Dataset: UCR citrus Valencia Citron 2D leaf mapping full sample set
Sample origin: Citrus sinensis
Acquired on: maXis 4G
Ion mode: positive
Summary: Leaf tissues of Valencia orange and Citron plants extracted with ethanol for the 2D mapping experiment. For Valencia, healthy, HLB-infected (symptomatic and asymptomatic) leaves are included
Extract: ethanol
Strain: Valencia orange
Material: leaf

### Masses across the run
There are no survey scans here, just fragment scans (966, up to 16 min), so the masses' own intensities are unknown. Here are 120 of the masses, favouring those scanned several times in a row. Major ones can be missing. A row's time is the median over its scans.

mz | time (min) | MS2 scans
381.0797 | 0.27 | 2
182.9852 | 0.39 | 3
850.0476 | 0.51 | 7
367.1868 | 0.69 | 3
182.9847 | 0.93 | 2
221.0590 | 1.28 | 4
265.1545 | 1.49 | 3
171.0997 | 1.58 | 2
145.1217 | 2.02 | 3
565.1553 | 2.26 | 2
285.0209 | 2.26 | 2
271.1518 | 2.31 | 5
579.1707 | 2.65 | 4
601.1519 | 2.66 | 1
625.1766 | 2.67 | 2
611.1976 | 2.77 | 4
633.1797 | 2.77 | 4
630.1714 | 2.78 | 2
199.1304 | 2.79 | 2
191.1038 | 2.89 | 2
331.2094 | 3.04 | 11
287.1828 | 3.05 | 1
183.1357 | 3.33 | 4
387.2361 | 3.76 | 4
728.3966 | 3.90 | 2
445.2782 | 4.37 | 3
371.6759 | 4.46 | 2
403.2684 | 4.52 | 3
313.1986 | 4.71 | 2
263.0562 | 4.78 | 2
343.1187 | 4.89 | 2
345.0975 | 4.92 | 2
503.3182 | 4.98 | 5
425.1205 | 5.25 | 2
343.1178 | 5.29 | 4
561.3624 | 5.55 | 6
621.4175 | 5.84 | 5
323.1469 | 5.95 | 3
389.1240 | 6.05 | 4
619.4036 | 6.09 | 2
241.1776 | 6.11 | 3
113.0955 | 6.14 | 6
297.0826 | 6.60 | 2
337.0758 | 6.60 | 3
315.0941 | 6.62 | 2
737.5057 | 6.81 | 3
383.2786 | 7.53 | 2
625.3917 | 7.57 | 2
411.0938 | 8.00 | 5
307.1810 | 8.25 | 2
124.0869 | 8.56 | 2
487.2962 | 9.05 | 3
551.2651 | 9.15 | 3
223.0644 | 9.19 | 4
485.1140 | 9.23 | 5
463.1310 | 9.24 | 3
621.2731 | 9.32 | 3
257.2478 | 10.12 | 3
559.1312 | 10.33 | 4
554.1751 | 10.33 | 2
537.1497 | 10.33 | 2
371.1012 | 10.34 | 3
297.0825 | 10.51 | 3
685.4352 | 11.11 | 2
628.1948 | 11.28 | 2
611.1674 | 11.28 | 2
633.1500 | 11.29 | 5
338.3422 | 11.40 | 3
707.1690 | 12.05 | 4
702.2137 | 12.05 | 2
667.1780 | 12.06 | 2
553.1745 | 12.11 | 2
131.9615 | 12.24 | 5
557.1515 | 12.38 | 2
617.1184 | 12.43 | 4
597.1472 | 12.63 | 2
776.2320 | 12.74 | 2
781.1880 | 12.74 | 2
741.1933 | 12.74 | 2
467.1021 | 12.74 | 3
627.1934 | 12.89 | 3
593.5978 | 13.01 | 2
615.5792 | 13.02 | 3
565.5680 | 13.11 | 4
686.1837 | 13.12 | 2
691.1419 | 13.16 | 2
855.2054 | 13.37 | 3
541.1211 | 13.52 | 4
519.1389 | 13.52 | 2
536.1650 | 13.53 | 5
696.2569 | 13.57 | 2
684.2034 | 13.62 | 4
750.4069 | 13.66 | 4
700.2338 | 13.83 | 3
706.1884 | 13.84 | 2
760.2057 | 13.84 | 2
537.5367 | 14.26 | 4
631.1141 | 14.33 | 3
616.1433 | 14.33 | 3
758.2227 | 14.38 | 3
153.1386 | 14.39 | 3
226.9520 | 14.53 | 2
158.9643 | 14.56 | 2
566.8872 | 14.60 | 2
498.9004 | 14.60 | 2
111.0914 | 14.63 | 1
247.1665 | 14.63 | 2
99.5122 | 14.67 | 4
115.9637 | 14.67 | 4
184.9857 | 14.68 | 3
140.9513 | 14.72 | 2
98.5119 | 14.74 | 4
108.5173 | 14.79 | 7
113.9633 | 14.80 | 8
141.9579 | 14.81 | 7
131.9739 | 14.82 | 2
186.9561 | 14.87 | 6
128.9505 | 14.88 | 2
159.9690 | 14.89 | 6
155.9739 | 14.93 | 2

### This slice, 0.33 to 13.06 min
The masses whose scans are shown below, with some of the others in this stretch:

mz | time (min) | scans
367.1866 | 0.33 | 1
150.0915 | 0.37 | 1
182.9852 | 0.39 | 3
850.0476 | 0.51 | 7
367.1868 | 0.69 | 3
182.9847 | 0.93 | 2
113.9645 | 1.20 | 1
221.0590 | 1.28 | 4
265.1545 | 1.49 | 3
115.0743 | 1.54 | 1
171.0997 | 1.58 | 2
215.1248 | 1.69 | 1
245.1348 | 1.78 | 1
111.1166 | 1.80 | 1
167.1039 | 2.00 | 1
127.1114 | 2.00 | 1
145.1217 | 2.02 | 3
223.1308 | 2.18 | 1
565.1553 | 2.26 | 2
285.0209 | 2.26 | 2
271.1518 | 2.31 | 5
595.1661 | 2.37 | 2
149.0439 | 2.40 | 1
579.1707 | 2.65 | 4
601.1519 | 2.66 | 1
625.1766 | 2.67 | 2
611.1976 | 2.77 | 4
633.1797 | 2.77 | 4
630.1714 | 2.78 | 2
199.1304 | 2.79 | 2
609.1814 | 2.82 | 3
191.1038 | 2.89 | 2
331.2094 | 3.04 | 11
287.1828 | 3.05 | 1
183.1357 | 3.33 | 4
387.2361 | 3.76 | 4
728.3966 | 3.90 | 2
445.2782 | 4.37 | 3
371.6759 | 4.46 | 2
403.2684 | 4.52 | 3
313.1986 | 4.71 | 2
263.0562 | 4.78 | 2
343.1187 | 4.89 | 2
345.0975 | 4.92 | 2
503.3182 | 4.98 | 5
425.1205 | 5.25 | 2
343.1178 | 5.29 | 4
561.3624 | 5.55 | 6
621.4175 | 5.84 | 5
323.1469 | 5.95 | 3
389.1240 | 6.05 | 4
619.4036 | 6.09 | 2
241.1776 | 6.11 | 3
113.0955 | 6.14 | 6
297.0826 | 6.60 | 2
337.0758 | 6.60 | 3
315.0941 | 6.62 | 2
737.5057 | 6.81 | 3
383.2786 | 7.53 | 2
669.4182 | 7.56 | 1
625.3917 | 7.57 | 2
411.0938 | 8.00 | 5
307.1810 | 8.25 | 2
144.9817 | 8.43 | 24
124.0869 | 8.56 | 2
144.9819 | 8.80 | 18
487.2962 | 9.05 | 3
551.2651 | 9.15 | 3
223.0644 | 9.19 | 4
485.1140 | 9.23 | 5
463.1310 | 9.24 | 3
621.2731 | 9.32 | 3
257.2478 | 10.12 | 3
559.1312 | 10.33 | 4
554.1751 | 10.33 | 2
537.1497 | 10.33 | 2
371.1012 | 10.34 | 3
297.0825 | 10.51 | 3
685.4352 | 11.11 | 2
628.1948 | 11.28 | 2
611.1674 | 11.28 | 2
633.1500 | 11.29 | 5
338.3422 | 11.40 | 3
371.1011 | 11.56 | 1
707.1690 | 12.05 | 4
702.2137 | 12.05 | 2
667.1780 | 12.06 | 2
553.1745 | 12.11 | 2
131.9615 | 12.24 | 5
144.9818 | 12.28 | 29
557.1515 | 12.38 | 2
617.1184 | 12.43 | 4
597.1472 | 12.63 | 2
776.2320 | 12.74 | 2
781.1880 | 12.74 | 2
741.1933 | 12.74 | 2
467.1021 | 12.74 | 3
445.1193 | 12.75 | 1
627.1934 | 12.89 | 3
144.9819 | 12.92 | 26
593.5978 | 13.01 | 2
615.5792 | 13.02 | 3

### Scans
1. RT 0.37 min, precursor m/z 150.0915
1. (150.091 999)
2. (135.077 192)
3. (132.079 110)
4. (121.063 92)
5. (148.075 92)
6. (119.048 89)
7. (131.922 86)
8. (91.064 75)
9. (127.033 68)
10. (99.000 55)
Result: The ion is C9H12NO+.

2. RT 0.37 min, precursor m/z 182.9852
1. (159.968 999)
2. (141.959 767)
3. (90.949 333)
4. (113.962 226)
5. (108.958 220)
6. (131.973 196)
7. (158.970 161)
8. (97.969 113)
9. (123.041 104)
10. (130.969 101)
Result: Likely inorganic or metal-containing ion. Confidence 0.80.

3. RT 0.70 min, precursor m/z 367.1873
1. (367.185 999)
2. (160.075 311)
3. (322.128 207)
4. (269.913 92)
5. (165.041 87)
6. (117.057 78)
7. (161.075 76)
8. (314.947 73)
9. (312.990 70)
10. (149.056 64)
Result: C18H27N2O6+; most likely C18H26N2O6 as [M+H]+. No structure assigned. This scan alone may not settle the call. Confidence 0.93.
Peak assignments:
  367.185: C18H27N2O6+ (precursor)
  322.128: C16H20NO6+ loss of C2H7N
  160.075: C10H10NO+
  149.056: C4H9N2O4+
Structure candidates for C18H26N2O6 [M+H]+, most likely first:
  CN(C)CCc1c[nH]c2ccc(OC3OC(CO)C(O)C(O)C3O)cc12, p=0.48
  CN(C)CCc1c[nH]c2cc(OC3OC(CO)C(O)C(O)C3O)ccc12, p=0.17
  other, p=0.35

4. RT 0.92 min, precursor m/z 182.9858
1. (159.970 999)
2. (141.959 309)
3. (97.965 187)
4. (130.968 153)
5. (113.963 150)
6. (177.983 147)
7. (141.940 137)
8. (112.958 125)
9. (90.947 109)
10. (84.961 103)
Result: Likely inorganic or metal-containing ion. This scan alone may not settle the call. Confidence 0.78.

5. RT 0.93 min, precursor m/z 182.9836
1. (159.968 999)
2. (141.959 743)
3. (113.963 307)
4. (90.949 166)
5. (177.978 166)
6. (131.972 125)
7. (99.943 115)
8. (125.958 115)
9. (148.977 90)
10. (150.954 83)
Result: Likely inorganic or metal-containing ion. Confidence 0.80.

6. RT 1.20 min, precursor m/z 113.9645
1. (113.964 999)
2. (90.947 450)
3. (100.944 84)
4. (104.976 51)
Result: Reads as iron adduct ion (FeC2H4NO+). This scan alone may not settle the call. Confidence 0.94.

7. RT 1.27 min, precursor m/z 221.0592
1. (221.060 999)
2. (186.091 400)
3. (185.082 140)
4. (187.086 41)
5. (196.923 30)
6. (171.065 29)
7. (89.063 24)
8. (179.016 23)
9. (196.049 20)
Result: C10H10ClN4+; most likely C10H9ClN4 as [M+H]+. No structure assigned. Confidence 0.94.
Peak assignments:
  221.060: C10H10ClN4+ (precursor)
  185.082: C10H9N4+ loss of HCl
  171.065: C9H7N4+ loss of CH3Cl
Structure candidates for C10H9ClN4 [M+H]+, most likely first:
  4-N-(6-chloropyridazin-3-yl)benzene-1,4-diamine, Nc1ccc(Nc2ccc(Cl)nn2)cc1, p=0.29
  4-N-(5-chloropyrimidin-2-yl)benzene-1,4-diamine, Nc1ccc(Nc2ncc(Cl)cn2)cc1, p=0.04
  Nc1ccc(Nc2nccc(Cl)n2)cc1 (in silico), p=0.03
  other, p=0.64

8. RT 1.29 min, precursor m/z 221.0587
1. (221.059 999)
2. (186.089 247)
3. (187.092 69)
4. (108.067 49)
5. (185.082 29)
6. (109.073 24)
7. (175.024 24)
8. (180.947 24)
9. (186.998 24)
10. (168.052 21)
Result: C10H10ClN4+; most likely C10H9ClN4 as [M+H]+. No structure assigned. This scan alone may not settle the call. Confidence 0.92.
Peak assignments:
  221.059: C10H10ClN4+ (precursor)
  185.082: C10H9N4+ loss of HCl

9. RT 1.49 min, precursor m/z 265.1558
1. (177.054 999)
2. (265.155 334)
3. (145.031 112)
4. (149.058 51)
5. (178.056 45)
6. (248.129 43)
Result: Level 2: Feruloylputrescine | C14H20N2O3 | [M+H]+ | COc1cc(C=CC(=O)NCCCCN)ccc1O Regioisomers cannot be ruled out by MS2. Class: Phenylpropanoids and polyketides / Cinnamic acids and derivatives.
Peak assignments:
  265.155: C14H21N2O3+ (precursor)
  248.129: C14H18NO3+ loss of NH3
  177.054: C10H9O3+ feruloyl acylium

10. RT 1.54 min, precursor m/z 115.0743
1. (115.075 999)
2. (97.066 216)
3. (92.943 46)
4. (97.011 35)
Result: The ion is C6H11O2+. This scan alone may not settle the call.

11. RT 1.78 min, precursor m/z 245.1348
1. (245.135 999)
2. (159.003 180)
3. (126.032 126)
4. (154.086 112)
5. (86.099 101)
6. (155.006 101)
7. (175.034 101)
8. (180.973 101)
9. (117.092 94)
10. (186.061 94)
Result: Mass differences fit C3H9N to 186.061.

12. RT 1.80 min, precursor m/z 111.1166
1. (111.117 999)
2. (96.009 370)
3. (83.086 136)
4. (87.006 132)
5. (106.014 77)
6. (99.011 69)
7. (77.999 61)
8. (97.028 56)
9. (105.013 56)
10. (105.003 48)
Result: Ion formula probably C8H15+. This scan alone may not settle the call.

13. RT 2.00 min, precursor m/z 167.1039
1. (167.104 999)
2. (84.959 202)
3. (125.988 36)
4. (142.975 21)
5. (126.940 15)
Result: Ion formula probably C8H16NaO2+. This ion alone may not settle the call.

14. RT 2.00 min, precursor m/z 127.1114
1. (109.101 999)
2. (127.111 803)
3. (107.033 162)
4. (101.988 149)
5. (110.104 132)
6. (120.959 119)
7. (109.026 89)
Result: C8H15O+; most likely C8H14O as [M+H]+. No structure assigned. Confidence 0.86.
Peak assignments:
  127.111: C8H15O+ (precursor)
  109.101: C8H13+ loss of H2O

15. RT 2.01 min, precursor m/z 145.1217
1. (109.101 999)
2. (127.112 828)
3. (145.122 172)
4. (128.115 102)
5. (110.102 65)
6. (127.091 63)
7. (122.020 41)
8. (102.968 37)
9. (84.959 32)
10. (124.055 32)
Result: C8H17O2+; most likely C8H16O2 as [M+H]+. No structure assigned. Confidence 0.85.
Peak assignments:
  145.122: C8H17O2+ (precursor)
  127.112: C8H15O+ loss of H2O
  109.101: C8H13+ loss of 2 H2O
Structure candidates for C8H16O2 [M+H]+, most likely first:
  Tetrahydro-2,5-dimethyl-2H-pyranmethanol, CC1CCC(C)(CO)OC1, p=0.13
  other, p=0.87

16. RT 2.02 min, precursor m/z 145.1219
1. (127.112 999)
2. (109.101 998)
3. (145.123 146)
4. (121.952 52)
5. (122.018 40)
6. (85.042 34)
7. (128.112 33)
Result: C8H17O2+; most likely C8H16O2 as [M+H]+. No structure assigned. Confidence 0.98.
Peak assignments:
  145.123: C8H17O2+ (precursor)
  127.112: C8H15O+ loss of H2O
  109.101: C8H13+ loss of 2 H2O

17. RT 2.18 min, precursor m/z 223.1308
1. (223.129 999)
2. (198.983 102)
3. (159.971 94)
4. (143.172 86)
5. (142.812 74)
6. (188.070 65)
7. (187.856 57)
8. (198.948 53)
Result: Ion formula probably C11H20NaO3+. This ion alone may not settle the call.

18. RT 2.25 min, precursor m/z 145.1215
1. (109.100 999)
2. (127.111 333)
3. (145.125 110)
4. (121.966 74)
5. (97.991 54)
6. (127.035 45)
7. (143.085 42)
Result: C8H17O2+; most likely C8H16O2 as [M+H]+. No structure assigned. Confidence 0.97.
Peak assignments:
  127.111: C8H15O+ loss of H2O
  109.100: C8H13+ loss of 2 H2O

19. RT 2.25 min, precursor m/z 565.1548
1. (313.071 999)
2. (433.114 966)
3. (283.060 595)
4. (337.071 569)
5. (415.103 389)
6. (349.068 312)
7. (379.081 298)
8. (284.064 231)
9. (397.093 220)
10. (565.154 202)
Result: C26H29O14+; most likely C26H28O14 as [M+H]+. No structure assigned. Confidence 0.93.
Peak assignments:
  565.154: C26H29O14+ (precursor)
  433.114: C21H21O10+ loss of C5H8O4
  415.103: C21H19O9+ loss of C5H10O5
  397.093: C21H17O8+ loss of C5H12O6
  337.071: C19H13O6+
  313.071: C17H13O6+
  283.060: C16H11O5+
Structure candidates for C26H28O14 [M+H]+, most likely first:
  Isovitexin 2''-O-arabinoside, O=c1cc(-c2ccc(O)cc2)oc2cc(O)c(C3OC(CO)C(O)C(O)C3OC3OCC(O)C(O)C3O)c(O)c12, p=0.10
  O=c1cc(-c2ccc(O)cc2)oc2c(C3OC(CO)C(O)C(O)C3OC3OCC(O)C(O)C3O)c(O)cc(O)c12, p=0.06
  O=c1cc(-c2ccc(O)cc2)oc2c(C3OC(CO)C(O)C(O)C3OC3OC(CO)C(O)C3O)c(O)cc(O)c12, p=0.04
  other, p=0.80

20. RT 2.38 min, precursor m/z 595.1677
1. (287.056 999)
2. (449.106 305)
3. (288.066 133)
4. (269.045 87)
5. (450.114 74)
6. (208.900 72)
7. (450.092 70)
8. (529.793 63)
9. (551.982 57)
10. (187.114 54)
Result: The ion is C27H31O15+. Confidence 1.00. Likely class: Flavonoids.
Peak assignments:
  449.106: C21H21O11+ loss of C6H10O4
  287.056: C15H11O6+
  269.045: C15H9O5+

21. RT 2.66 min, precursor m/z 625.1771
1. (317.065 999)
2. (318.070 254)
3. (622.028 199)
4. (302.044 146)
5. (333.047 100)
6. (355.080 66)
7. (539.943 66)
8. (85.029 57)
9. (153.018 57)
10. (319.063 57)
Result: The ion is C28H33O16+. Confidence 1.00. Likely class: Flavonoids.
Peak assignments:
  355.080: C19H15O7+
  333.047: C12H13O11+
  319.063: C12H15O10+
  317.065: C16H13O7+
  153.018: C7H5O4+
  85.029: C4H5O2+

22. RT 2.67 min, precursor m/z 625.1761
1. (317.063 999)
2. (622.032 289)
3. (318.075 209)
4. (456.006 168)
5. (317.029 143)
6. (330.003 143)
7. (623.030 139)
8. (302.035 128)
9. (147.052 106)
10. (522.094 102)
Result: The ion is C28H33O16+. Confidence 1.00. Likely class: Flavonoids.
Peak assignments:
  317.063: C16H13O7+
  317.029: C15H9O8+

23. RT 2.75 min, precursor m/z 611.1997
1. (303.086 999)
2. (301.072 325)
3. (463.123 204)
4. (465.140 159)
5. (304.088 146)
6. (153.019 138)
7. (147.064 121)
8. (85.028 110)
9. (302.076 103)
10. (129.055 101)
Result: Tentative: Hesperidin (C28H34O15, [M+H]+), COc1ccc(C2CC(=O)c3c(O)cc(OC4OC(COC5OC(C)C(O)C(O)C5O)C(O)C(O)C4O)cc3O2)cc1O, or a close isomer. Ambiguous: Neohesperidin (COc1ccc(C2CC(=O)c3c(O)cc(OC4OC(CO)C(O)C(O)C4OC4OC(C)C(O)C(O)C4O)cc3O2)cc1O) fits too.
Peak assignments:
  465.140: C22H25O11+ loss of C6H10O4
  303.086: C16H15O6+
  301.072: C16H13O6+
  153.019: C7H5O4+
  147.064: C6H11O4+
  129.055: C6H9O3+
  85.028: C4H5O2+

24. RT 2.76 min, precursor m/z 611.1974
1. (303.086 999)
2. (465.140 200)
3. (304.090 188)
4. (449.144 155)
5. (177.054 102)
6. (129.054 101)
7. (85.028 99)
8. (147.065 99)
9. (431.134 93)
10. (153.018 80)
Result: Hesperidin, C28H34O15, [M+H]+, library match (level 2). SMILES C1C(=O)c2c(O)cc(OC3OC(COC4OC(C)C(O)C(O)C4O)C(O)C(O)C3O)cc2OC1c1ccc(OC)c(O)c1 Stereochemistry is not determined.
Peak assignments:
  465.140: C22H25O11+ loss of C6H10O4
  449.144: C22H25O10+ loss of C6H10O5
  431.134: C22H23O9+ loss of C6H12O6
  303.086: C16H15O6+
  177.054: C10H9O3+
  153.018: C7H5O4+
  147.065: C6H11O4+
  129.054: C6H9O3+
  85.028: C4H5O2+

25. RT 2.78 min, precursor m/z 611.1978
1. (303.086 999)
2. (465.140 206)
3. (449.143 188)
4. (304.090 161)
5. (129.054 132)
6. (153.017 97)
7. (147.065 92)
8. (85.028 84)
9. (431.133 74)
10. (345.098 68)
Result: Level 2: Hesperidin | C28H34O15 | [M+H]+ | COc1ccc(C2CC(=O)c3c(O)cc(OC4OC(COC5OC(C)C(O)C(O)C5O)C(O)C(O)C4O)cc3O2)cc1O Ambiguous: Neohesperidin (COc1ccc(C2CC(=O)c3c(O)cc(OC4OC(CO)C(O)C(O)C4OC4OC(C)C(O)C(O)C4O)cc3O2)cc1O) fits too.
Peak assignments:
  465.140: C22H25O11+ loss of C6H10O4
  449.143: C22H25O10+ loss of C6H10O5
  431.133: C22H23O9+ loss of C6H12O6
  345.098: C18H17O7+
  303.086: C16H15O6+
  153.017: C7H5O4+
  147.065: C6H11O4+
  129.054: C6H9O3+
  85.028: C4H5O2+

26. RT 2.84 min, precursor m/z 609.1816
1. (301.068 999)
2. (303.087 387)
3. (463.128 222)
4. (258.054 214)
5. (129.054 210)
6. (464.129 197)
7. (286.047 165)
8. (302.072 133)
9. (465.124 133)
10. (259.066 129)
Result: C28H33O15+; most likely C28H32O15 as [M+H]+. No structure assigned. Confidence 0.99.
Peak assignments:
  465.124: C18H25O14+ loss of C10H8O
  303.087: C16H15O6+
  301.068: C16H13O6+
  259.066: C7H15O10+
  129.054: C6H9O3+
Structure candidates for C28H32O15 [M+H]+, most likely first:
  Diosmin, COc1ccc(-c2cc(=O)c3c(O)cc(OC4OC(COC5OC(C)C(O)C(O)C5O)C(O)C(O)C4O)cc3o2)cc1O, p=0.20
  COc1ccc(-c2oc3cc(OC4OC(CO)C(O)C(O)C4OC4OC(C)C(O)C(O)C4O)cc(O)c3c(=O)c2O)cc1, p=0.05
  Kaempferol 4'-methyl ether 3-neohesperidoside, COc1ccc(-c2oc3cc(O)cc(O)c3c(=O)c2OC2OC(CO)C(O)C(O)C2OC2OC(C)C(O)C(O)C2O)cc1, p=0.04
  COc1ccc(-c2oc3cc(O)cc(O)c3c(=O)c2OC2OC(COC3OC(C)C(O)C(O)C3O)C(O)C(O)C2O)cc1, p=0.04
  COc1cc(O)c2c(=O)c(OC3OC(CO)C(O)C(O)C3OC3OC(C)C(O)C(O)C3O)c(-c3ccc(O)cc3)oc2c1, p=0.03
  other, p=0.64

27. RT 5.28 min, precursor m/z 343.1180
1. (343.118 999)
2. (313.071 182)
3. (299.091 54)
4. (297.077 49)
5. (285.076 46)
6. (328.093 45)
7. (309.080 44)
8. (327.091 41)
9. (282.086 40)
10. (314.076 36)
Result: Level 3: C19H18O6 | [M+H]+ | Scutellarein tetramethyl ether or isomer | COc1ccc(-c2cc(=O)c3c(OC)c(OC)c(OC)cc3o2)cc1.
Peak assignments:
  343.118: C19H19O6+ (precursor)
  313.071: C17H13O6+ loss of C2H6
  299.091: C17H15O5+ loss of C2H4O
  297.077: C17H13O5+ loss of C2H6O
  285.076: C16H13O5+ loss of C3H6O

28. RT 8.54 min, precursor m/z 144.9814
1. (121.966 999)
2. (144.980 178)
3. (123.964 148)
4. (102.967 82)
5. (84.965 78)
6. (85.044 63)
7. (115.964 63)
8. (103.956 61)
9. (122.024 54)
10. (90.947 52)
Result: Likely inorganic or metal-containing ion. Confidence 0.80.

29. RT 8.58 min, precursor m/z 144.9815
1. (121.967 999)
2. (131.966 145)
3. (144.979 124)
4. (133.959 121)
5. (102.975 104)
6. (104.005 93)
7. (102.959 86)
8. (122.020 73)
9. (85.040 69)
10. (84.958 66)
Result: Ion formula probably C2H7ClO3P+. This scan alone may not settle the call. Some main peaks are unassigned, so the spectrum may be mixed.

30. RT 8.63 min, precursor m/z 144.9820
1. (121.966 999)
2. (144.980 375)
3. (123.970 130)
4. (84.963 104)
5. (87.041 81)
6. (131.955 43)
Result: Ion formula probably C5H2N2NaS+. This scan alone may not settle the call. Some main peaks are unassigned, so the spectrum may be mixed.

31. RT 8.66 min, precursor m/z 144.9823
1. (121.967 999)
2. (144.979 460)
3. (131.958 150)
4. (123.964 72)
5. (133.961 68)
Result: Likely inorganic or metal-containing ion. Confidence 0.80.

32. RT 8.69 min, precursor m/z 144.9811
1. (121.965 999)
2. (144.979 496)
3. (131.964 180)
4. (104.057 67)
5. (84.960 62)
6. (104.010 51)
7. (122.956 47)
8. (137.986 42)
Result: Ion formula probably C2H7ClO3P+. This scan alone may not settle the call. Some main peaks are unassigned, so the spectrum may be mixed.

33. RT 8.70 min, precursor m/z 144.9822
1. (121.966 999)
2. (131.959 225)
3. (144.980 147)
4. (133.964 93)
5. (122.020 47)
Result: Ion formula probably C2H7ClO3P+. This scan alone may not settle the call. Some main peaks are unassigned, so the spectrum may be mixed.

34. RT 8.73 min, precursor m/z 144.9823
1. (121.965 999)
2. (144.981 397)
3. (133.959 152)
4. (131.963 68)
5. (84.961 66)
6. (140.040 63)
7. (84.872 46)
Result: Ion formula probably C2H7ClO3P+. This scan alone may not settle the call. Some main peaks are unassigned, so the spectrum may be mixed.

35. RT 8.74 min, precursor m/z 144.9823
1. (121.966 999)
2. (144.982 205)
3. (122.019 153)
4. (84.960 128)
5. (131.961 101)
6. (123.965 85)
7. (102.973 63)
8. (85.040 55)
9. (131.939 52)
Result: Ion formula probably C2H7ClO3P+. This scan alone may not settle the call. Some main peaks are unassigned, so the spectrum may be mixed.

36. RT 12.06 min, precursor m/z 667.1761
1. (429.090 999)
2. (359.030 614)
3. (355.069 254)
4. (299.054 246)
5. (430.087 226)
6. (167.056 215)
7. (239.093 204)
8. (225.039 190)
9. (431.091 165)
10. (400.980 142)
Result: Likely siloxane background ion. This scan alone may not settle the call. Confidence 0.93.

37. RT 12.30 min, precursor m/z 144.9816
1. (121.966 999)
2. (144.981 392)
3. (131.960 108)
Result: Likely inorganic or metal-containing ion. Confidence 0.80.

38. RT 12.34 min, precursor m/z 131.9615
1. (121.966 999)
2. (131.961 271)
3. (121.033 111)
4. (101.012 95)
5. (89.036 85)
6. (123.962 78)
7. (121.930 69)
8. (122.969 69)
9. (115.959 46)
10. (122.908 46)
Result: Likely inorganic or metal-containing ion. This scan alone may not settle the call. Confidence 0.75.

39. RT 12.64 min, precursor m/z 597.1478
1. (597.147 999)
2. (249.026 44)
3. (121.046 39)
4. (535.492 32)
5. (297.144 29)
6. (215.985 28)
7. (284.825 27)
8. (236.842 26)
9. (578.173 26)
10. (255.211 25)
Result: Likely siloxane background ion. This scan alone may not settle the call. Confidence 0.93.

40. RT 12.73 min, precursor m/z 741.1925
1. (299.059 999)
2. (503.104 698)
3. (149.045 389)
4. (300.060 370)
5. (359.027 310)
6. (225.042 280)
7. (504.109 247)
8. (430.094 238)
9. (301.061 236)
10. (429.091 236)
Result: Likely siloxane background ion. This scan alone may not settle the call. Confidence 0.93.

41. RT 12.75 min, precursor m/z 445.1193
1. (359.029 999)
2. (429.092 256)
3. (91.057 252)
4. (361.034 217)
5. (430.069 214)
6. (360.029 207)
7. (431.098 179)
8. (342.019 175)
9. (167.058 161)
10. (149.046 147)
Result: Likely siloxane background ion. This scan alone may not settle the call. Confidence 0.93.

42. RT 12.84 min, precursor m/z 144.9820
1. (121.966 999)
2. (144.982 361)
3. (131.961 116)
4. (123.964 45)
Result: Likely inorganic or metal-containing ion. Confidence 0.80.

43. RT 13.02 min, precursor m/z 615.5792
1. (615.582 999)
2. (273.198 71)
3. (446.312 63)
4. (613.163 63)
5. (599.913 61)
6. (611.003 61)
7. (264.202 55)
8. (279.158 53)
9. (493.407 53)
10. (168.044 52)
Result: The ion is C38H76N2NaO2+. This ion alone may not settle the call.

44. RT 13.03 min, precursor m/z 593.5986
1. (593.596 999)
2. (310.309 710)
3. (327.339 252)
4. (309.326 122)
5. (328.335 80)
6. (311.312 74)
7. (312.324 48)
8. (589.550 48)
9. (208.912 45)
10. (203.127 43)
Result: Tentatively CCCCCCCCCCCCCCCCCC(=O)NCCNC(=O)CCCCCCCCCCCCCCCCC or a related isomer (C38H76N2O2, [M+H]+). Confidence 0.50. Likely class: Fatty Acyls.
Peak assignments:
  593.596: C38H77N2O2+ (precursor)
  312.324: C20H42NO+
  310.309: C20H40NO+
  309.326: C20H41N2+

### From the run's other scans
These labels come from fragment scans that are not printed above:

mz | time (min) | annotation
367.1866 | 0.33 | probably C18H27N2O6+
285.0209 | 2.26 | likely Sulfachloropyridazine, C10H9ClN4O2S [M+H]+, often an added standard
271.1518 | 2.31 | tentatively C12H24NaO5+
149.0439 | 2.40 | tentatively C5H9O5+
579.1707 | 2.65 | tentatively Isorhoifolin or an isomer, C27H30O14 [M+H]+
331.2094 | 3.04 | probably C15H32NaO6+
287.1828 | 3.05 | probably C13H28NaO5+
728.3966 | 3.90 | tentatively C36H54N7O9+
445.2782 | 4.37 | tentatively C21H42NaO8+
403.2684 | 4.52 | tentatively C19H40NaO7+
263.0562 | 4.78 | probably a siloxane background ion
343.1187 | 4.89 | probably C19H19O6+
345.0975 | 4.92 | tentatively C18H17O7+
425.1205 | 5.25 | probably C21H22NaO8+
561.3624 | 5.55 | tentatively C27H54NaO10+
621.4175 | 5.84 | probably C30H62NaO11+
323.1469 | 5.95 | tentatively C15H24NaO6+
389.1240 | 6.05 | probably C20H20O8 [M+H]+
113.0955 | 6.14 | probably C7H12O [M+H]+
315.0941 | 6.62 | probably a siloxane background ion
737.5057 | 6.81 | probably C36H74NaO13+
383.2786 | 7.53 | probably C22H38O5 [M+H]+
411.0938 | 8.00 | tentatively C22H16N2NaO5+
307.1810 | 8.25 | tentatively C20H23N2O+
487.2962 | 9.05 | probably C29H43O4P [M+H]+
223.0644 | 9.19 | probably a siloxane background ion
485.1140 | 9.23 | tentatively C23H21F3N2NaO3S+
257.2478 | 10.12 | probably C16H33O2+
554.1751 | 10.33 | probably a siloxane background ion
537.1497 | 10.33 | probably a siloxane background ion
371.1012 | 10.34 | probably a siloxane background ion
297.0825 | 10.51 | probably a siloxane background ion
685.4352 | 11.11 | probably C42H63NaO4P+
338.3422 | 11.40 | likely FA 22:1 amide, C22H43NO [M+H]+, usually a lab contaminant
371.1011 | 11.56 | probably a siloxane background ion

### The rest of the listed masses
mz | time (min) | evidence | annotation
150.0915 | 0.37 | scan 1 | probably C9H12NO+
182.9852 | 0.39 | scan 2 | probably an inorganic or metal-containing ion
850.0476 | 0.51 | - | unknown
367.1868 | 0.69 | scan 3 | probably C18H26N2O6 [M+H]+
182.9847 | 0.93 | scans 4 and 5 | probably an inorganic or metal-containing ion
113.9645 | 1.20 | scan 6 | probably an iron adduct ion
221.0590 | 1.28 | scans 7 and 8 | probably C10H9ClN4 [M+H]+
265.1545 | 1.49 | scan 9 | putatively Feruloylputrescine, C14H20N2O3 [M+H]+
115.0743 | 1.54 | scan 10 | probably C6H11O2+
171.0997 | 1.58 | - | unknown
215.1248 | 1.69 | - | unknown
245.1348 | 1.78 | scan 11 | unknown
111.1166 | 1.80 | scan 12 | tentatively C8H15+
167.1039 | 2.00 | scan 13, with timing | probably [M+Na]+ of the molecule that gives 145.1217 (C8H16O2)
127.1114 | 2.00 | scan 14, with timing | probably [M+H-H2O]+ of the molecule that gives 145.1217 (C8H16O2)
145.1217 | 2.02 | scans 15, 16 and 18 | probably C8H16O2 [M+H]+
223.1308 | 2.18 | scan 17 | tentatively C11H20NaO3+
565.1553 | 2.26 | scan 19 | probably C26H28O14 [M+H]+
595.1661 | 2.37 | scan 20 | C27H31O15+
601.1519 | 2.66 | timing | probably [M+Na]+ of the molecule that gives 579.1707 (tentatively Isorhoifolin or an isomer)
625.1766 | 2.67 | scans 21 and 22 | C28H33O16+
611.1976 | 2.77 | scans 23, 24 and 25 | putatively Hesperidin or an isomer, C28H34O15 [M+H]+
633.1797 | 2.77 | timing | probably [M+Na]+ of the molecule that gives 611.1976 (putatively Hesperidin or an isomer)
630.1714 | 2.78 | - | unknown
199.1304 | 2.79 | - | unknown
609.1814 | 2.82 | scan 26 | probably C28H32O15 [M+H]+
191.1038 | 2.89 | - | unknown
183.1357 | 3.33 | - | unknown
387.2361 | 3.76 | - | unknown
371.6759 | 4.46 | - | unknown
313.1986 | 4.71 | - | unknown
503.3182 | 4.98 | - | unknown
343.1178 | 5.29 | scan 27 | tentatively Scutellarein tetramethyl ether or an isomer, C19H18O6 [M+H]+
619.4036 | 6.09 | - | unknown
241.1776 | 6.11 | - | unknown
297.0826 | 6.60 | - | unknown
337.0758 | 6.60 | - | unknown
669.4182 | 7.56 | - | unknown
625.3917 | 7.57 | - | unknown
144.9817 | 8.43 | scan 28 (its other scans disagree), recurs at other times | probably an inorganic or metal-containing ion (perhaps background, or a peak's tail)
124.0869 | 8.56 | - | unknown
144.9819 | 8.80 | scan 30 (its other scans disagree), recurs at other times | tentatively C5H2N2NaS+ (the spectrum may be mixed) (perhaps background, or a peak's tail)
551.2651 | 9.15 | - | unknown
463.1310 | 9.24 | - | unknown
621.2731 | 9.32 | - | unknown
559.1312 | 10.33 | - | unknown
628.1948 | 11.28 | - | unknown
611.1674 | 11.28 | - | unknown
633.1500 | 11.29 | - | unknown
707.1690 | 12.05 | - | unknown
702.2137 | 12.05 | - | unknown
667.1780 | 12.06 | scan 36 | probably a siloxane background ion
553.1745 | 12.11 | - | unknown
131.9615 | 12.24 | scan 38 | probably an inorganic or metal-containing ion
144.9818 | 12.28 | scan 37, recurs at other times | probably an inorganic or metal-containing ion (perhaps background, or a peak's tail)
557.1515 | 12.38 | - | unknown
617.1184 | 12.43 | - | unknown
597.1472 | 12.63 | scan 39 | probably a siloxane background ion
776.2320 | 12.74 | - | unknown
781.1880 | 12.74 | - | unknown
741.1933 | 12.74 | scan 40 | probably a siloxane background ion
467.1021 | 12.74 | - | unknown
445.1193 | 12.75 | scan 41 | probably a siloxane background ion
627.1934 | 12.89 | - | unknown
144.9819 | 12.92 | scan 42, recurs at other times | probably an inorganic or metal-containing ion (perhaps background, or a peak's tail)
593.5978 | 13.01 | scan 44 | tentatively CCCCCCCCCCCCCCCCCC(=O)NCCNC(=O)CCCCCCCCCCCCCCCCC or an isomer, C38H76N2O2 [M+H]+, usually a lab contaminant
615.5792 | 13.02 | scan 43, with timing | probably [M+Na]+ of the molecule that gives 593.5978 (C38H76N2O2), usually a lab contaminant

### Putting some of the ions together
- At 2.02 min, 3 masses probably come from one molecule, C8H16O2: 145.1217 [M+H]+, 167.1039 [M+Na]+ and 127.1114 [M+H-H2O]+.
- At 2.65 min, 2 masses probably come from one molecule, tentatively Isorhoifolin or an isomer (C27H30O14): 579.1707 [M+H]+ and 601.1519 [M+Na]+.
- At 2.77 min, 2 masses probably come from one molecule, putatively Hesperidin or an isomer (C28H34O15): 611.1976 [M+H]+ and 633.1797 [M+Na]+.
- At 13.01 min, 2 masses probably come from one molecule, tentatively CCCCCCCCCCCCCCCCCC(=O)NCCNC(=O)CCCCCCCCCCCCCCCCC or an isomer (C38H76N2O2), usually a lab contaminant: 593.5978 [M+H]+ and 615.5792 [M+Na]+.